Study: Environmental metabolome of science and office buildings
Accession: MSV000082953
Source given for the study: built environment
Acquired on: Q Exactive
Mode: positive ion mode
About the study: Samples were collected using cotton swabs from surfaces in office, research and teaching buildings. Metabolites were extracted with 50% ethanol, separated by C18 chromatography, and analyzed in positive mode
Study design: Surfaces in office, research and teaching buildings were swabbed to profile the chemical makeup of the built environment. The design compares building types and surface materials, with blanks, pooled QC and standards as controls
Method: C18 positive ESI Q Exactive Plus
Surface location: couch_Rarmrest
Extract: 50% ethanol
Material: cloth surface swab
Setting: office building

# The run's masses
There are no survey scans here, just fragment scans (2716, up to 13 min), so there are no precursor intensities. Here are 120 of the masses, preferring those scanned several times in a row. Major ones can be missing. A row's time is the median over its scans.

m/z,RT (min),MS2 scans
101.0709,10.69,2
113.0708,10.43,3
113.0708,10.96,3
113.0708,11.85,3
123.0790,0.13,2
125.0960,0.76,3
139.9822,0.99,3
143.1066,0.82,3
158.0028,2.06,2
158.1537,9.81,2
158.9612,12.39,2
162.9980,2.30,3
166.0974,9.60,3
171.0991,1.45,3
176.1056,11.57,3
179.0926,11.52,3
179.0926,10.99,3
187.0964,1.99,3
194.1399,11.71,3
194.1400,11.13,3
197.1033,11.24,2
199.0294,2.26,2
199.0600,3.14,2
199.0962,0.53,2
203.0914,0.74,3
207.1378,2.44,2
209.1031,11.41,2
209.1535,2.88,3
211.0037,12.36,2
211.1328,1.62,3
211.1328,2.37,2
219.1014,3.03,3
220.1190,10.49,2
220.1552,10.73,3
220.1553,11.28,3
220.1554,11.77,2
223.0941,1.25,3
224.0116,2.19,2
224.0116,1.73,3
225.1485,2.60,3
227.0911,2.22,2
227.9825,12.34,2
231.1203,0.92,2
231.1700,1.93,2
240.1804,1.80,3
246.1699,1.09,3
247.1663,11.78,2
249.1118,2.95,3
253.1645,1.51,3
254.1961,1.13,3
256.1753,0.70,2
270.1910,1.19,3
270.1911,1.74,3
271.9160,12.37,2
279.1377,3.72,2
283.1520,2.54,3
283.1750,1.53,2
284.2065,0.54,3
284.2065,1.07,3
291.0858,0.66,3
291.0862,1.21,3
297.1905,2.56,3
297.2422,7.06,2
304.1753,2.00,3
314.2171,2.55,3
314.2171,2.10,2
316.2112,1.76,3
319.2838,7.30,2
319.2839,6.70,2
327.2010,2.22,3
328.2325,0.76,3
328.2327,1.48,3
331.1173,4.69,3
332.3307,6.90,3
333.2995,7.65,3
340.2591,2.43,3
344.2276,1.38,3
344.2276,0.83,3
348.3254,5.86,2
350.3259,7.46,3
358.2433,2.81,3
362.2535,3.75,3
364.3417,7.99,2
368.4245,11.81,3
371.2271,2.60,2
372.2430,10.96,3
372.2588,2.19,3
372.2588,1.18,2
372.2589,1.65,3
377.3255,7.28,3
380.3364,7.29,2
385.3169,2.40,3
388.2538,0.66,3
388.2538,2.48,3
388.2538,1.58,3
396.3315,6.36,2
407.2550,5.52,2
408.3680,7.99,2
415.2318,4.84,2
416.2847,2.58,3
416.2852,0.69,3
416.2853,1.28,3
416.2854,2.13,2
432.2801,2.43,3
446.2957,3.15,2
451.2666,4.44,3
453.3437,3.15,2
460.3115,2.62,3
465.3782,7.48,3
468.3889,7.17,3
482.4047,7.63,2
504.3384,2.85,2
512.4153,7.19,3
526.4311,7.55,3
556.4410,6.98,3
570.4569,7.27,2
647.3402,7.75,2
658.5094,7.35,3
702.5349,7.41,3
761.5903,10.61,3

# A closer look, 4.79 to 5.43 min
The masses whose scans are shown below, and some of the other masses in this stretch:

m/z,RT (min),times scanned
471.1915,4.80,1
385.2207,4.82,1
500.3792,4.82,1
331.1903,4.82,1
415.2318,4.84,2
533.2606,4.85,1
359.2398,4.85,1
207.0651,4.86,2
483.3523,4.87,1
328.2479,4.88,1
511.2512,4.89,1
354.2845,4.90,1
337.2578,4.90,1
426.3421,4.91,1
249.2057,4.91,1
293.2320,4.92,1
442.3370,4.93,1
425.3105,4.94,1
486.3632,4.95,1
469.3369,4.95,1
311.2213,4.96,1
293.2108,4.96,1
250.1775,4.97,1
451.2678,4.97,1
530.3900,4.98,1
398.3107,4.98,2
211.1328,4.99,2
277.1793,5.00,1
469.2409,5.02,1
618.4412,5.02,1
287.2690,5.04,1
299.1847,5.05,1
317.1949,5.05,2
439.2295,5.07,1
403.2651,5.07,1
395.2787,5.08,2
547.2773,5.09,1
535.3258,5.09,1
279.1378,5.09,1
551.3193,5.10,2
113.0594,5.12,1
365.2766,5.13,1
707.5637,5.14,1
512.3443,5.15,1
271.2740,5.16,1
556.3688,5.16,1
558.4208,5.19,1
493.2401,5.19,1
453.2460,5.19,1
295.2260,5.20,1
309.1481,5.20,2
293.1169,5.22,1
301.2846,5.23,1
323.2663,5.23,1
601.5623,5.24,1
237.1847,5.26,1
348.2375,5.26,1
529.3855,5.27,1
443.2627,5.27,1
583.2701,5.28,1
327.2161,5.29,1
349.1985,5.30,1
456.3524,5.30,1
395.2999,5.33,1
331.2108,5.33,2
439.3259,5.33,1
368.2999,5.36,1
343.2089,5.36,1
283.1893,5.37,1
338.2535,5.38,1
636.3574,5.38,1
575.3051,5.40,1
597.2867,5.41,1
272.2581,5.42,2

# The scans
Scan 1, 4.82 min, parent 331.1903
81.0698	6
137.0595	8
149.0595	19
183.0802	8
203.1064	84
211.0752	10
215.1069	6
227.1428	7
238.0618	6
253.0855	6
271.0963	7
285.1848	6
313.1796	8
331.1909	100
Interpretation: The ion is C20H27O4+.
Peak formulas, by exact mass:
- 331.1909 precursor
- 313.1796 C20H25O3+ (H2O lost)
- 285.1848 C19H25O2+ (CH2O2 lost)
- 227.1428 C16H19O+
- 215.1069 C14H15O2+
- 203.1064 C13H15O2+
- 183.0802 C13H11O+
- 149.0595 C9H9O2+
- 137.0595 C8H9O2+
- 81.0698 C6H9+

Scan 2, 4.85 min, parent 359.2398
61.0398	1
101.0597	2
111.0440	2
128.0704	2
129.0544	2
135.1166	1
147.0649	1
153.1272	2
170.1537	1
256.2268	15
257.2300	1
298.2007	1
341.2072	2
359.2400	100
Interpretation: Ion formula probably C17H36NaO6+. Another ion of the same compound would help confirm this.

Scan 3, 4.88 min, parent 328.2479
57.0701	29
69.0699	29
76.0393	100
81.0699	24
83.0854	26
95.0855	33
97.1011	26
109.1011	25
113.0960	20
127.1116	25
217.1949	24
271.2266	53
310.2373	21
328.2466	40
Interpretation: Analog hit: 3-hydroxyhexadecanoyl glycine | CCCCCCCCCCCCCC(O)CC(=O)NCC(=O)O | [M+H-H2O]+ | delta +15.9949 | +O. That gives C18H34NO4+. The scaffold is a hypothesis.
Peak formulas, by exact mass:
- 328.2466 precursor
- 310.2373 C18H32NO3+ (H2O lost)
- 127.1116 C8H15O+
- 113.0960 C7H13O+
- 109.1011 C8H13+
- 97.1011 C7H13+
- 95.0855 C7H11+
- 83.0854 C6H11+
- 81.0699 C6H9+
- 76.0393 C2H6NO2+
- 69.0699 C5H9+
- 57.0701 C4H9+

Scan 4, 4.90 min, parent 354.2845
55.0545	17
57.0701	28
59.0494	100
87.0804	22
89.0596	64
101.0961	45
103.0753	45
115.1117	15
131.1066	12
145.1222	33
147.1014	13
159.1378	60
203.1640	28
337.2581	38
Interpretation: C17H40NO6+; most likely C17H36O6 as [M+NH4]+. No structure assigned.
Peak formulas, by exact mass:
- 337.2581 C17H37O6+ (NH3 lost)
- 159.1378 C9H19O2+
- 147.1014 C7H15O3+
- 145.1222 C8H17O2+
- 131.1066 C7H15O2+
- 115.1117 C7H15O+
- 103.0753 C5H11O2+
- 101.0961 C6H13O+
- 89.0596 C4H9O2+
- 87.0804 C5H11O+
- 59.0494 C3H7O+
- 57.0701 C4H9+
- 55.0545 C4H7+

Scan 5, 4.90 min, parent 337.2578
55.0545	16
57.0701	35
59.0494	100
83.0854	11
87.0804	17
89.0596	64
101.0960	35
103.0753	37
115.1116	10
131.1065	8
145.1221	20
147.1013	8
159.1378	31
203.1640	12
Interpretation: Appears at about the same time as scan 4, and together they fit one molecule, C17H36O6, as [M+NH4]+ there and [M+H]+ here. So this ion is probably C17H37O6+.
Peak formulas, by exact mass:
- 203.1640 C11H23O3+
- 159.1378 C9H19O2+
- 147.1013 C7H15O3+
- 145.1221 C8H17O2+
- 131.1065 C7H15O2+
- 115.1116 C7H15O+
- 103.0753 C5H11O2+
- 101.0960 C6H13O+
- 89.0596 C4H9O2+
- 87.0804 C5H11O+
- 83.0854 C6H11+
- 59.0494 C3H7O+
- 57.0701 C4H9+
- 55.0545 C4H7+

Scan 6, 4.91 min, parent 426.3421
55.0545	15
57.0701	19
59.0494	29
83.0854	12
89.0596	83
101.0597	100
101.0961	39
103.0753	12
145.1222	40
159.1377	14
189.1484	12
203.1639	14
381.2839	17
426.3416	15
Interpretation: Ion formula probably C21H48NO7+.
Peak formulas, by exact mass:
- 426.3416 precursor
- 381.2839 C19H41O7+ (C2H7N lost)
- 203.1639 C11H23O3+
- 189.1484 C10H21O3+
- 159.1377 C9H19O2+
- 145.1222 C8H17O2+
- 103.0753 C5H11O2+
- 101.0961 C6H13O+
- 101.0597 C5H9O2+
- 89.0596 C4H9O2+
- 83.0854 C6H11+
- 59.0494 C3H7O+
- 57.0701 C4H9+
- 55.0545 C4H7+

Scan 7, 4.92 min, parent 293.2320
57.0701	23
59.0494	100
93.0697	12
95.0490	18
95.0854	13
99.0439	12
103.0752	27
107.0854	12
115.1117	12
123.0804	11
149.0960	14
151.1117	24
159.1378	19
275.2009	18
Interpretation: Ion formula probably C15H33O5+.
Peak formulas, by exact mass:
- 159.1378 C9H19O2+
- 151.1117 C10H15O+
- 149.0960 C10H13O+
- 123.0804 C8H11O+
- 115.1117 C7H15O+
- 107.0854 C8H11+
- 103.0752 C5H11O2+
- 99.0439 C5H7O2+
- 95.0854 C7H11+
- 95.0490 C6H7O+
- 93.0697 C7H9+
- 59.0494 C3H7O+
- 57.0701 C4H9+

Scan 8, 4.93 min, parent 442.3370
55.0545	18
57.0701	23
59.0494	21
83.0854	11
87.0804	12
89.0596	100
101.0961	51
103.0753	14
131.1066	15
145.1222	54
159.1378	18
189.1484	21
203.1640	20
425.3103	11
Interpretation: C21H48NO8+; most likely C21H44O8 as [M+NH4]+. No structure assigned.
Peak formulas, by exact mass:
- 425.3103 C21H45O8+ (NH3 lost)
- 203.1640 C11H23O3+
- 189.1484 C10H21O3+
- 159.1378 C9H19O2+
- 145.1222 C8H17O2+
- 131.1066 C7H15O2+
- 103.0753 C5H11O2+
- 101.0961 C6H13O+
- 89.0596 C4H9O2+
- 87.0804 C5H11O+
- 83.0854 C6H11+
- 59.0494 C3H7O+
- 57.0701 C4H9+
- 55.0545 C4H7+
Structure candidates for C21H44O8 [M+NH4]+, most likely first:
- CCCCOCCOCCOCCOCCOCCOCCOCCOCCC (in silico) (0.07)
- CCCCOCCOCCOCCOCCOCCOCCOCCOC(C)C (0.05)
- not listed (0.88)

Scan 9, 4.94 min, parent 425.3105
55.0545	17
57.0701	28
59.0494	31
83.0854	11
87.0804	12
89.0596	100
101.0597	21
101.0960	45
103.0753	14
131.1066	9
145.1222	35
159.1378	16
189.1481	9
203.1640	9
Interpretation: Elutes with scan 8, and the two masses fit one molecule, C21H44O8, as [M+NH4]+ there and [M+H]+ here. The ion is then C21H45O8+.
Peak formulas, by exact mass:
- 203.1640 C11H23O3+
- 189.1481 C10H21O3+
- 159.1378 C9H19O2+
- 145.1222 C8H17O2+
- 131.1066 C7H15O2+
- 103.0753 C5H11O2+
- 101.0960 C6H13O+
- 101.0597 C5H9O2+
- 89.0596 C4H9O2+
- 87.0804 C5H11O+
- 83.0854 C6H11+
- 59.0494 C3H7O+
- 57.0701 C4H9+
- 55.0545 C4H7+

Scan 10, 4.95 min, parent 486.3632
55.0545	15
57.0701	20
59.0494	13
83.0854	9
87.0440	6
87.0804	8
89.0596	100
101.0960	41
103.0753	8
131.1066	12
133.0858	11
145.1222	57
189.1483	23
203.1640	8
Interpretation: C23H52NO9+; most likely C23H48O9 as [M+NH4]+. No structure assigned. Class: Organooxygen compounds.
Peak formulas, by exact mass:
- 203.1640 C11H23O3+
- 189.1483 C10H21O3+
- 145.1222 C8H17O2+
- 133.0858 C6H13O3+
- 131.1066 C7H15O2+
- 103.0753 C5H11O2+
- 101.0960 C6H13O+
- 89.0596 C4H9O2+
- 87.0804 C5H11O+
- 87.0440 C4H7O2+
- 83.0854 C6H11+
- 59.0494 C3H7O+
- 57.0701 C4H9+
- 55.0545 C4H7+
Structure candidates for C23H48O9 [M+NH4]+, most likely first:
- CCCCOCCOCCOCCOCCOCCOCCOCCOCCOC(C)C (0.11)
- CCCCOCCOCCOCCOCCOCC(O)COCCOCCOCCCC (0.06)
- CCCCOCCOCCOCCOCCOCCOCCOCCOCCOCCC (in silico) (0.03)
- not listed (0.80)

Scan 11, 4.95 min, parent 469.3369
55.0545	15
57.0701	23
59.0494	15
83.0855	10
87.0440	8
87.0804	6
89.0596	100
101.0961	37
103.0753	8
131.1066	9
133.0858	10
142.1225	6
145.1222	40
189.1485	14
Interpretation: Elutes with scan 10, and the two masses fit one molecule, C23H48O9, as [M+NH4]+ there and [M+H]+ here. The ion is then C23H49O9+.
Peak formulas, by exact mass:
- 189.1485 C10H21O3+
- 145.1222 C8H17O2+
- 133.0858 C6H13O3+
- 131.1066 C7H15O2+
- 103.0753 C5H11O2+
- 101.0961 C6H13O+
- 89.0596 C4H9O2+
- 87.0804 C5H11O+
- 87.0440 C4H7O2+
- 83.0855 C6H11+
- 59.0494 C3H7O+
- 57.0701 C4H9+
- 55.0545 C4H7+

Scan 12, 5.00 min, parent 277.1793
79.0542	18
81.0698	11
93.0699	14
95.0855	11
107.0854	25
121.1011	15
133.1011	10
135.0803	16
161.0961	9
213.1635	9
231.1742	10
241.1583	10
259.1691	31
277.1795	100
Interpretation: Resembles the [M+H-2H2O]+ spectrum of FA 18:2;O3 (m/z 293.2111); the precursor differs by -CH4. Ion formula C17H25O3+. The link is tentative.
Peak formulas, by exact mass:
- 277.1795 precursor
- 259.1691 C17H23O2+ (H2O lost)
- 241.1583 C17H21O+ (2 H2O lost)
- 231.1742 C16H23O+ (CH2O2 lost)
- 213.1635 C16H21+ (CH2O2 + H2O lost)
- 135.0803 C9H11O+
- 133.1011 C10H13+
- 121.1011 C9H13+
- 107.0854 C8H11+
- 95.0855 C7H11+
- 93.0699 C7H9+
- 81.0698 C6H9+
- 79.0542 C6H7+

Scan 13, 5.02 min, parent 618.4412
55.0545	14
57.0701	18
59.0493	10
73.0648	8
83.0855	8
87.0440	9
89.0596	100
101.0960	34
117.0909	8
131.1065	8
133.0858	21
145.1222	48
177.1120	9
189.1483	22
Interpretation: C29H64NO12+; most likely C29H60O12 as [M+NH4]+. No structure assigned. Class: Organooxygen compounds.
Peak formulas, by exact mass:
- 189.1483 C10H21O3+
- 177.1120 C8H17O4+
- 145.1222 C8H17O2+
- 133.0858 C6H13O3+
- 131.1065 C7H15O2+
- 117.0909 C6H13O2+
- 101.0960 C6H13O+
- 89.0596 C4H9O2+
- 87.0440 C4H7O2+
- 83.0855 C6H11+
- 73.0648 C4H9O+
- 59.0493 C3H7O+
- 57.0701 C4H9+
- 55.0545 C4H7+
Structure candidates for C29H60O12 [M+NH4]+, most likely first:
- CCCCOCCOCCOCCOCCOCCOCCOCCOCCOCCOCCOCCOC(C)C (0.31)
- CCCCOCCOCCOCCOCCOCCOCCOCCOCCOCCOCCOCCOCCC (in silico) (0.04)
- not listed (0.65)

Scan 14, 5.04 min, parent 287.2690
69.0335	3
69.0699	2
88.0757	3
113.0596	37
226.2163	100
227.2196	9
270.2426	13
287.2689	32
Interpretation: C16H35N2O2+; most likely C16H34N2O2 as [M+H]+. No structure assigned.
Peak formulas, by exact mass:
- 287.2689 precursor
- 270.2426 C16H32NO2+ (NH3 lost)
- 226.2163 C14H28NO+ (C2H7NO lost)
- 113.0596 C6H9O2+

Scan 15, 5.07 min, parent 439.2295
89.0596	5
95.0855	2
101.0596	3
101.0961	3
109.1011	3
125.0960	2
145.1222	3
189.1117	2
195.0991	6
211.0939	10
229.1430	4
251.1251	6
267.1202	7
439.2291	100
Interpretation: C21H36NaO8+; most likely C21H36O8 as [M+Na]+. No structure assigned.
Peak formulas, by exact mass:
- 439.2291 precursor
- 267.1202 C12H20NaO5+
- 251.1251 C12H20NaO4+
- 229.1430 C12H21O4+
- 211.0939 C9H16NaO4+
- 195.0991 C9H16NaO3+
- 189.1117 C9H17O4+
- 145.1222 C8H17O2+
- 125.0960 C8H13O+
- 109.1011 C8H13+
- 101.0961 C6H13O+
- 101.0596 C5H9O2+
- 95.0855 C7H11+
- 89.0596 C4H9O2+

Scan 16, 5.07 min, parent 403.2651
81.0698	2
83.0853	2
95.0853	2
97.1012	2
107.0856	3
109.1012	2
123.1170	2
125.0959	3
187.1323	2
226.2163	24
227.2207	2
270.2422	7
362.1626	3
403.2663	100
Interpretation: Fragments with one fitting formula: 125.0959 C8H13O+, 123.1170 C9H15+, 109.1012 C8H13+, 107.0856 C8H11+, 97.1012 C7H13+, 95.0853 C7H11+, 83.0853 C6H11+, 81.0698 C6H9+.

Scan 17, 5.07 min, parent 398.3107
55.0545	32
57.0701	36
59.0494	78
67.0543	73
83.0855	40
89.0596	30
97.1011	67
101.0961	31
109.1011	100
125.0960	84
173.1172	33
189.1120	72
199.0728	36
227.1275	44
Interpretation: C19H44NO7+; most likely C19H40O7 as [M+NH4]+. No structure assigned. A better scan would help confirm this.
Peak formulas, by exact mass:
- 189.1120 C9H17O4+
- 173.1172 C9H17O3+
- 125.0960 C8H13O+
- 109.1011 C8H13+
- 101.0961 C6H13O+
- 97.1011 C7H13+
- 89.0596 C4H9O2+
- 83.0855 C6H11+
- 67.0543 C5H7+
- 59.0494 C3H7O+
- 57.0701 C4H9+
- 55.0545 C4H7+

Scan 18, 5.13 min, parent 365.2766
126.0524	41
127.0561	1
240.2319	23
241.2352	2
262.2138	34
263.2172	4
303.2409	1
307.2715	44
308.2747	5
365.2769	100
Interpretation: [M+Na]+ of C19H38N2O3: Lauramidopropyl betaine, CCCCCCCCCCCC(=O)NCCC[N+](C)(C)CC(=O)[O-], or an isomer much like it.
Peak formulas, by exact mass:
- 365.2769 precursor
- 307.2715 C17H36N2NaO+ (C2H2O2 lost)
- 262.2138 C15H29NNaO+
- 240.2319 C15H30NO+
- 126.0524 C4H9NNaO2+

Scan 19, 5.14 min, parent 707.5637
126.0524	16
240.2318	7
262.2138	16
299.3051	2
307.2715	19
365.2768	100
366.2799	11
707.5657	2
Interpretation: Comes out with scan 18, and the two masses fit one molecule, C19H38N2O3, as [M+Na]+ there and [2M+Na]+ here. The ion is then C38H76N4NaO6+.
Peak formulas, by exact mass:
- 707.5657 precursor
- 307.2715 C17H36N2NaO+
- 262.2138 C15H29NNaO+
- 240.2318 C15H30NO+
- 126.0524 C4H9NNaO2+

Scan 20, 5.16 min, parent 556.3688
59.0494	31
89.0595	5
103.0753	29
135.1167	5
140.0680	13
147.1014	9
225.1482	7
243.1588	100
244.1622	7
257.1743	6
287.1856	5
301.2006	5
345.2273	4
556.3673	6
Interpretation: C26H54NO11+; most likely C26H50O11 as [M+NH4]+. No structure assigned.
Peak formulas, by exact mass:
- 556.3673 precursor
- 301.2006 C16H29O5+
- 287.1856 C15H27O5+
- 257.1743 C14H25O4+
- 243.1588 C13H23O4+
- 225.1482 C13H21O3+
- 147.1014 C7H15O3+
- 135.1167 C10H15+
- 103.0753 C5H11O2+
- 89.0595 C4H9O2+
- 59.0494 C3H7O+
Structure candidates for C26H50O11 [M+NH4]+, most likely first:
- COCCOCCOCCOC(=O)CCCCCCCCCC(=O)OCCOCCOCCOCCO (in silico) (0.12)
- not listed (0.88)

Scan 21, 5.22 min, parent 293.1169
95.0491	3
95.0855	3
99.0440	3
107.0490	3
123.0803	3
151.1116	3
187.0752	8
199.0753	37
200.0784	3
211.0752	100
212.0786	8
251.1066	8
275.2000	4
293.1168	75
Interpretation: C19H17O3+; most likely C19H16O3 as [M+H]+. No structure assigned.
Peak formulas, by exact mass:
- 293.1168 precursor
- 251.1066 C17H15O2+ (C2H2O lost)
- 211.0752 C14H11O2+ (C5H6O lost)
- 199.0753 C13H11O2+ (C6H6O lost)
- 187.0752 C12H11O2+

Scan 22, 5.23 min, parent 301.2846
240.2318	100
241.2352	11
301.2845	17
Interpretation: [M+H]+ of C17H36N2O2; probably lauramidopropyl dimethylamine oxide, CCCCCCCCCCCC(=O)NCCC[N+](C)(C)[O-] or a near isomer.
Peak formulas, by exact mass:
- 301.2845 precursor
- 240.2318 C15H30NO+ (C2H7NO lost)

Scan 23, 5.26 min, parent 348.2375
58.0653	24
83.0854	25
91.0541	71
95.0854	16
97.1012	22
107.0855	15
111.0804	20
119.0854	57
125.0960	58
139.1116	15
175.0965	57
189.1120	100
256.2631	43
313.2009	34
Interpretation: The ion is C17H34NO6+.
Peak formulas, by exact mass:
- 313.2009 C17H29O5+ (H2O + NH3 lost)
- 189.1120 C9H17O4+
- 175.0965 C8H15O4+
- 139.1116 C9H15O+
- 125.0960 C8H13O+
- 119.0854 C9H11+
- 111.0804 C7H11O+
- 107.0855 C8H11+
- 97.1012 C7H13+
- 95.0854 C7H11+
- 91.0541 C7H7+
- 83.0854 C6H11+

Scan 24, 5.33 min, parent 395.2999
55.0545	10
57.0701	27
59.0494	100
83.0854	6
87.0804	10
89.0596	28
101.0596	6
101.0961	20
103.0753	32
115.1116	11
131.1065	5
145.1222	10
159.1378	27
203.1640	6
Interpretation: C20H43O7+; most likely C20H42O7 as [M+H]+. No structure assigned.
Peak formulas, by exact mass:
- 203.1640 C11H23O3+
- 159.1378 C9H19O2+
- 145.1222 C8H17O2+
- 131.1065 C7H15O2+
- 115.1116 C7H15O+
- 103.0753 C5H11O2+
- 101.0961 C6H13O+
- 101.0596 C5H9O2+
- 89.0596 C4H9O2+
- 87.0804 C5H11O+
- 83.0854 C6H11+
- 59.0494 C3H7O+
- 57.0701 C4H9+
- 55.0545 C4H7+

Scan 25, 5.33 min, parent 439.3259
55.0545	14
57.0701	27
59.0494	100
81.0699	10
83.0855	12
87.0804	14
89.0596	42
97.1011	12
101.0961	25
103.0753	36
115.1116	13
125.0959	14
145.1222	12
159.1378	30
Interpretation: Tentative formulas, best first: C22H47O8+, score 0.67. The first would be C22H46O8 as [M+H]+. Under C22H47O8+: assigned product ions: 159.1378 C9H19O2+, 145.1222 C8H17O2+, 125.0959 C8H13O+, 115.1116 C7H15O+, 103.0753 C5H11O2+, 101.0961 C6H13O+, 97.1011 C7H13+, 89.0596 C4H9O2+, 87.0804 C5H11O+, 83.0855 C6H11+, 81.0699 C6H9+, 59.0494 C3H7O+, 57.0701 C4H9+, 55.0545 C4H7+.

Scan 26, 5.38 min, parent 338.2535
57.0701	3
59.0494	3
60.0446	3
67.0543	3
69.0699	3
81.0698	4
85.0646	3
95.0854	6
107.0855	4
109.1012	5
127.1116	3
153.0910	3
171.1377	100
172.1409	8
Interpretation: [M+NH4]+ of C16H32O6; a weak lead is 2-[2-[2-(2-hydroxyethoxy)ethoxy]ethoxy]ethyl octanoate, CCCCCCCC(=O)OCCOCCOCCOCCO or something close to it.
Peak formulas, by exact mass:
- 171.1377 C10H19O2+
- 109.1012 C8H13+
- 107.0855 C8H11+
- 95.0854 C7H11+
- 81.0698 C6H9+
Structure candidates for C16H32O6 [M+NH4]+, most likely first:
- 2-[2-[2-(2-hydroxyethoxy)ethoxy]ethoxy]ethyl octanoate, CCCCCCCC(=O)OCCOCCOCCOCCO (0.32)
- not listed (0.68)

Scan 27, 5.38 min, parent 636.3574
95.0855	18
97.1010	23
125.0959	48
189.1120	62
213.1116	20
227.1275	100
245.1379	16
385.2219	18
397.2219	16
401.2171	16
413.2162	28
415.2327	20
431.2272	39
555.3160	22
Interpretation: C30H54NO13+; most likely C30H50O13 as [M+NH4]+. No structure assigned.
Peak formulas, by exact mass:
- 555.3160 C29H47O10+
- 431.2272 C21H35O9+
- 415.2327 C21H35O8+
- 413.2162 C21H33O8+
- 401.2171 C20H33O8+
- 397.2219 C21H33O7+
- 385.2219 C20H33O7+
- 245.1379 C12H21O5+
- 227.1275 C12H19O4+
- 213.1116 C11H17O4+
- 189.1120 C9H17O4+
- 125.0959 C8H13O+
- 97.1010 C7H13+
- 95.0855 C7H11+

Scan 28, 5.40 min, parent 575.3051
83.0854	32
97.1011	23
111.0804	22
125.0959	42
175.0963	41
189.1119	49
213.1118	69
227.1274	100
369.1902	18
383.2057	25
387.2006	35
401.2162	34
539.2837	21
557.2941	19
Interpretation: The ion is C28H47O12+.
Peak formulas, by exact mass:
- 557.2941 C28H45O11+ (H2O lost)
- 539.2837 C28H43O10+ (2 H2O lost)
- 401.2162 C20H33O8+
- 387.2006 C19H31O8+
- 383.2057 C20H31O7+
- 369.1902 C19H29O7+
- 227.1274 C12H19O4+
- 213.1118 C11H17O4+
- 189.1119 C9H17O4+
- 175.0963 C8H15O4+
- 125.0959 C8H13O+
- 111.0804 C7H11O+
- 97.1011 C7H13+
- 83.0854 C6H11+

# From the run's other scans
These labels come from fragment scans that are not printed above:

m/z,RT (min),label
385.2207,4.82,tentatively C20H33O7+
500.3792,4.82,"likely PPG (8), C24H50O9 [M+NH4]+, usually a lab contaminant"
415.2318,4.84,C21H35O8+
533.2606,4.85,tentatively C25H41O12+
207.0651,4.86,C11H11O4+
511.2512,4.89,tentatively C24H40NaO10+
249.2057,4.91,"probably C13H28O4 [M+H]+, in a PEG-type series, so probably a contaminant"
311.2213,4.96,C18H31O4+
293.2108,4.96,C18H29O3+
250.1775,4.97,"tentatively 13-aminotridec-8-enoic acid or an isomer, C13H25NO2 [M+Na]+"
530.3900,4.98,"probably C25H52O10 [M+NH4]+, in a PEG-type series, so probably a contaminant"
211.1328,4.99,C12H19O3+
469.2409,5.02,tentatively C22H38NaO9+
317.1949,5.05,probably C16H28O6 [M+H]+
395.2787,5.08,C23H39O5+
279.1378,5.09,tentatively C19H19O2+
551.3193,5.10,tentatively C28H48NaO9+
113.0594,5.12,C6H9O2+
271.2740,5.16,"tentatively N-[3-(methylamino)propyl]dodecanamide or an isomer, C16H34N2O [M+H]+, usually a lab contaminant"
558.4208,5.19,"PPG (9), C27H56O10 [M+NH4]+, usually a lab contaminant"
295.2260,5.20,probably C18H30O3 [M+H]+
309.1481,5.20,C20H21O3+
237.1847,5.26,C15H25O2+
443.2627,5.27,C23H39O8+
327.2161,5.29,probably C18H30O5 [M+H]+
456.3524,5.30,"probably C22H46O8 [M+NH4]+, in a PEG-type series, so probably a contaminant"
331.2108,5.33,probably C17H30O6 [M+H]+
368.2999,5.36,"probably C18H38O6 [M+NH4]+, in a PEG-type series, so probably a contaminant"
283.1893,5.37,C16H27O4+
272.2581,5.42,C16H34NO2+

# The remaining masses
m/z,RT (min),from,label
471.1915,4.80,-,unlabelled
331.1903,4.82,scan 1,C20H27O4+
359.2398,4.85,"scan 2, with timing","probably [M+Na]+ of the molecule that gives 337.2578 (C17H36O6), in a PEG-type series, so probably a contaminant"
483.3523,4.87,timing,"probably [M+H]+ of the molecule that gives 500.3792 (likely PPG (8)), usually a lab contaminant"
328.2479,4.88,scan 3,C18H34NO4+
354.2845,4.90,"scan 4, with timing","probably [M+NH4]+ of the molecule that gives 337.2578 (C17H36O6), in a PEG-type series, so probably a contaminant"
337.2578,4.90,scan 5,"probably C17H36O6 [M+H]+, in a PEG-type series, so probably a contaminant"
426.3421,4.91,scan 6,tentatively C21H48NO7+
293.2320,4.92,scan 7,"tentatively C15H33O5+, in a PEG-type series, so probably a contaminant"
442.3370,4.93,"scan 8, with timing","probably [M+NH4]+ of the molecule that gives 425.3105 (C21H44O8), in a PEG-type series, so probably a contaminant"
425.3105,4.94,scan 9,"probably C21H44O8 [M+H]+, in a PEG-type series, so probably a contaminant"
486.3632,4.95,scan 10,"probably C23H48O9 [M+NH4]+, in a PEG-type series, so probably a contaminant"
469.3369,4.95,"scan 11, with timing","probably [M+H]+ of the molecule that gives 486.3632 (C23H48O9), in a PEG-type series, so probably a contaminant"
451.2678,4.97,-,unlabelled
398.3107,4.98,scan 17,"probably C19H40O7 [M+NH4]+, in a PEG-type series, so probably a contaminant"
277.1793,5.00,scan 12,C17H25O3+
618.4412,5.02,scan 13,"probably C29H60O12 [M+NH4]+, in a PEG-type series, so probably a contaminant"
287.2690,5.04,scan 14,probably C16H34N2O2 [M+H]+
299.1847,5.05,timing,probably [M+H-H2O]+ of the molecule that gives 317.1949 (C16H28O6)
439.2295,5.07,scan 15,probably C21H36O8 [M+Na]+
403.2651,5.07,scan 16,unlabelled
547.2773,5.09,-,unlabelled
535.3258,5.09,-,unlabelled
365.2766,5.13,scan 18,"Lauramidopropyl betaine or an isomer, C19H38N2O3 [M+Na]+, usually a lab contaminant"
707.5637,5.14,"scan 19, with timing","probably [2M+Na]+ of the molecule that gives 365.2766 (Lauramidopropyl betaine or an isomer), usually a lab contaminant"
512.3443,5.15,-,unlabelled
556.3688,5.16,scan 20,probably C26H50O11 [M+NH4]+
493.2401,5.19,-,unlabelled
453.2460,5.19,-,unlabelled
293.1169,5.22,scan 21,probably C19H16O3 [M+H]+
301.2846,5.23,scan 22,"likely lauramidopropyl dimethylamine oxide or an isomer, C17H36N2O2 [M+H]+, usually a lab contaminant"
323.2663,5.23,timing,"probably [M+Na]+ of the molecule that gives 301.2846 (likely lauramidopropyl dimethylamine oxide or an isomer), usually a lab contaminant"
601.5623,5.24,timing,"probably [2M+H]+ of the molecule that gives 301.2846 (likely lauramidopropyl dimethylamine oxide or an isomer), usually a lab contaminant"
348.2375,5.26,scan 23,C17H34NO6+
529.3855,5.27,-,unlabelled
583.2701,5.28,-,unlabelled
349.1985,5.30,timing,probably [M+Na]+ of the molecule that gives 327.2161 (C18H30O5)
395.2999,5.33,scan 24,probably C20H42O7 [M+H]+
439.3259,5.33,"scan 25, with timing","probably [M+H]+ of the molecule that gives 456.3524 (C22H46O8), in a PEG-type series, so probably a contaminant"
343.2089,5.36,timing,"probably [M+Na]+ of the molecule that gives 338.2535 (C16H32O6), usually a lab contaminant"
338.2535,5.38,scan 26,"tentatively 2-[2-[2-(2-hydroxyethoxy)ethoxy]ethoxy]ethyl octanoate or an isomer, C16H32O6 [M+NH4]+, usually a lab contaminant"
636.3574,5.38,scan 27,probably C30H50O13 [M+NH4]+
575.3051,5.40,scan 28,C28H47O12+
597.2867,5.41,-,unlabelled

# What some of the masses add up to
- At 4.82 min, 2 masses probably come from one molecule, likely PPG (8) (C24H50O9), usually a lab contaminant: 500.3792 [M+NH4]+ and 483.3523 [M+H]+.
- At 4.90 min, 3 masses probably come from one molecule, C17H36O6, in a PEG-type series, so probably a contaminant: 337.2578 [M+H]+, 359.2398 [M+Na]+ and 354.2845 [M+NH4]+.
- At 4.94 min, 2 masses probably come from one molecule, C21H44O8, in a PEG-type series, so probably a contaminant: 425.3105 [M+H]+ and 442.3370 [M+NH4]+.
- At 4.95 min, 2 masses probably come from one molecule, C23H48O9, in a PEG-type series, so probably a contaminant: 486.3632 [M+NH4]+ and 469.3369 [M+H]+.
- At 5.05 min, 2 masses probably come from one molecule, C16H28O6: 317.1949 [M+H]+ and 299.1847 [M+H-H2O]+.
- At 5.13 min, 2 masses probably come from one molecule, Lauramidopropyl betaine or an isomer (C19H38N2O3), usually a lab contaminant: 365.2766 [M+Na]+ and 707.5637 [2M+Na]+.
- At 5.23 min, 3 masses probably come from one molecule, likely lauramidopropyl dimethylamine oxide or an isomer (C17H36N2O2), usually a lab contaminant: 301.2846 [M+H]+, 323.2663 [M+Na]+ and 601.5623 [2M+H]+.
- At 5.29 min, 2 masses probably come from one molecule, C18H30O5: 327.2161 [M+H]+ and 349.1985 [M+Na]+.
- At 5.30 min, 2 masses probably come from one molecule, C22H46O8, in a PEG-type series, so probably a contaminant: 456.3524 [M+NH4]+ and 439.3259 [M+H]+.
- At 5.38 min, 2 masses probably come from one molecule, tentatively 2-[2-[2-(2-hydroxyethoxy)ethoxy]ethoxy]ethyl octanoate or an isomer (C16H32O6), usually a lab contaminant: 338.2535 [M+NH4]+ and 343.2089 [M+Na]+.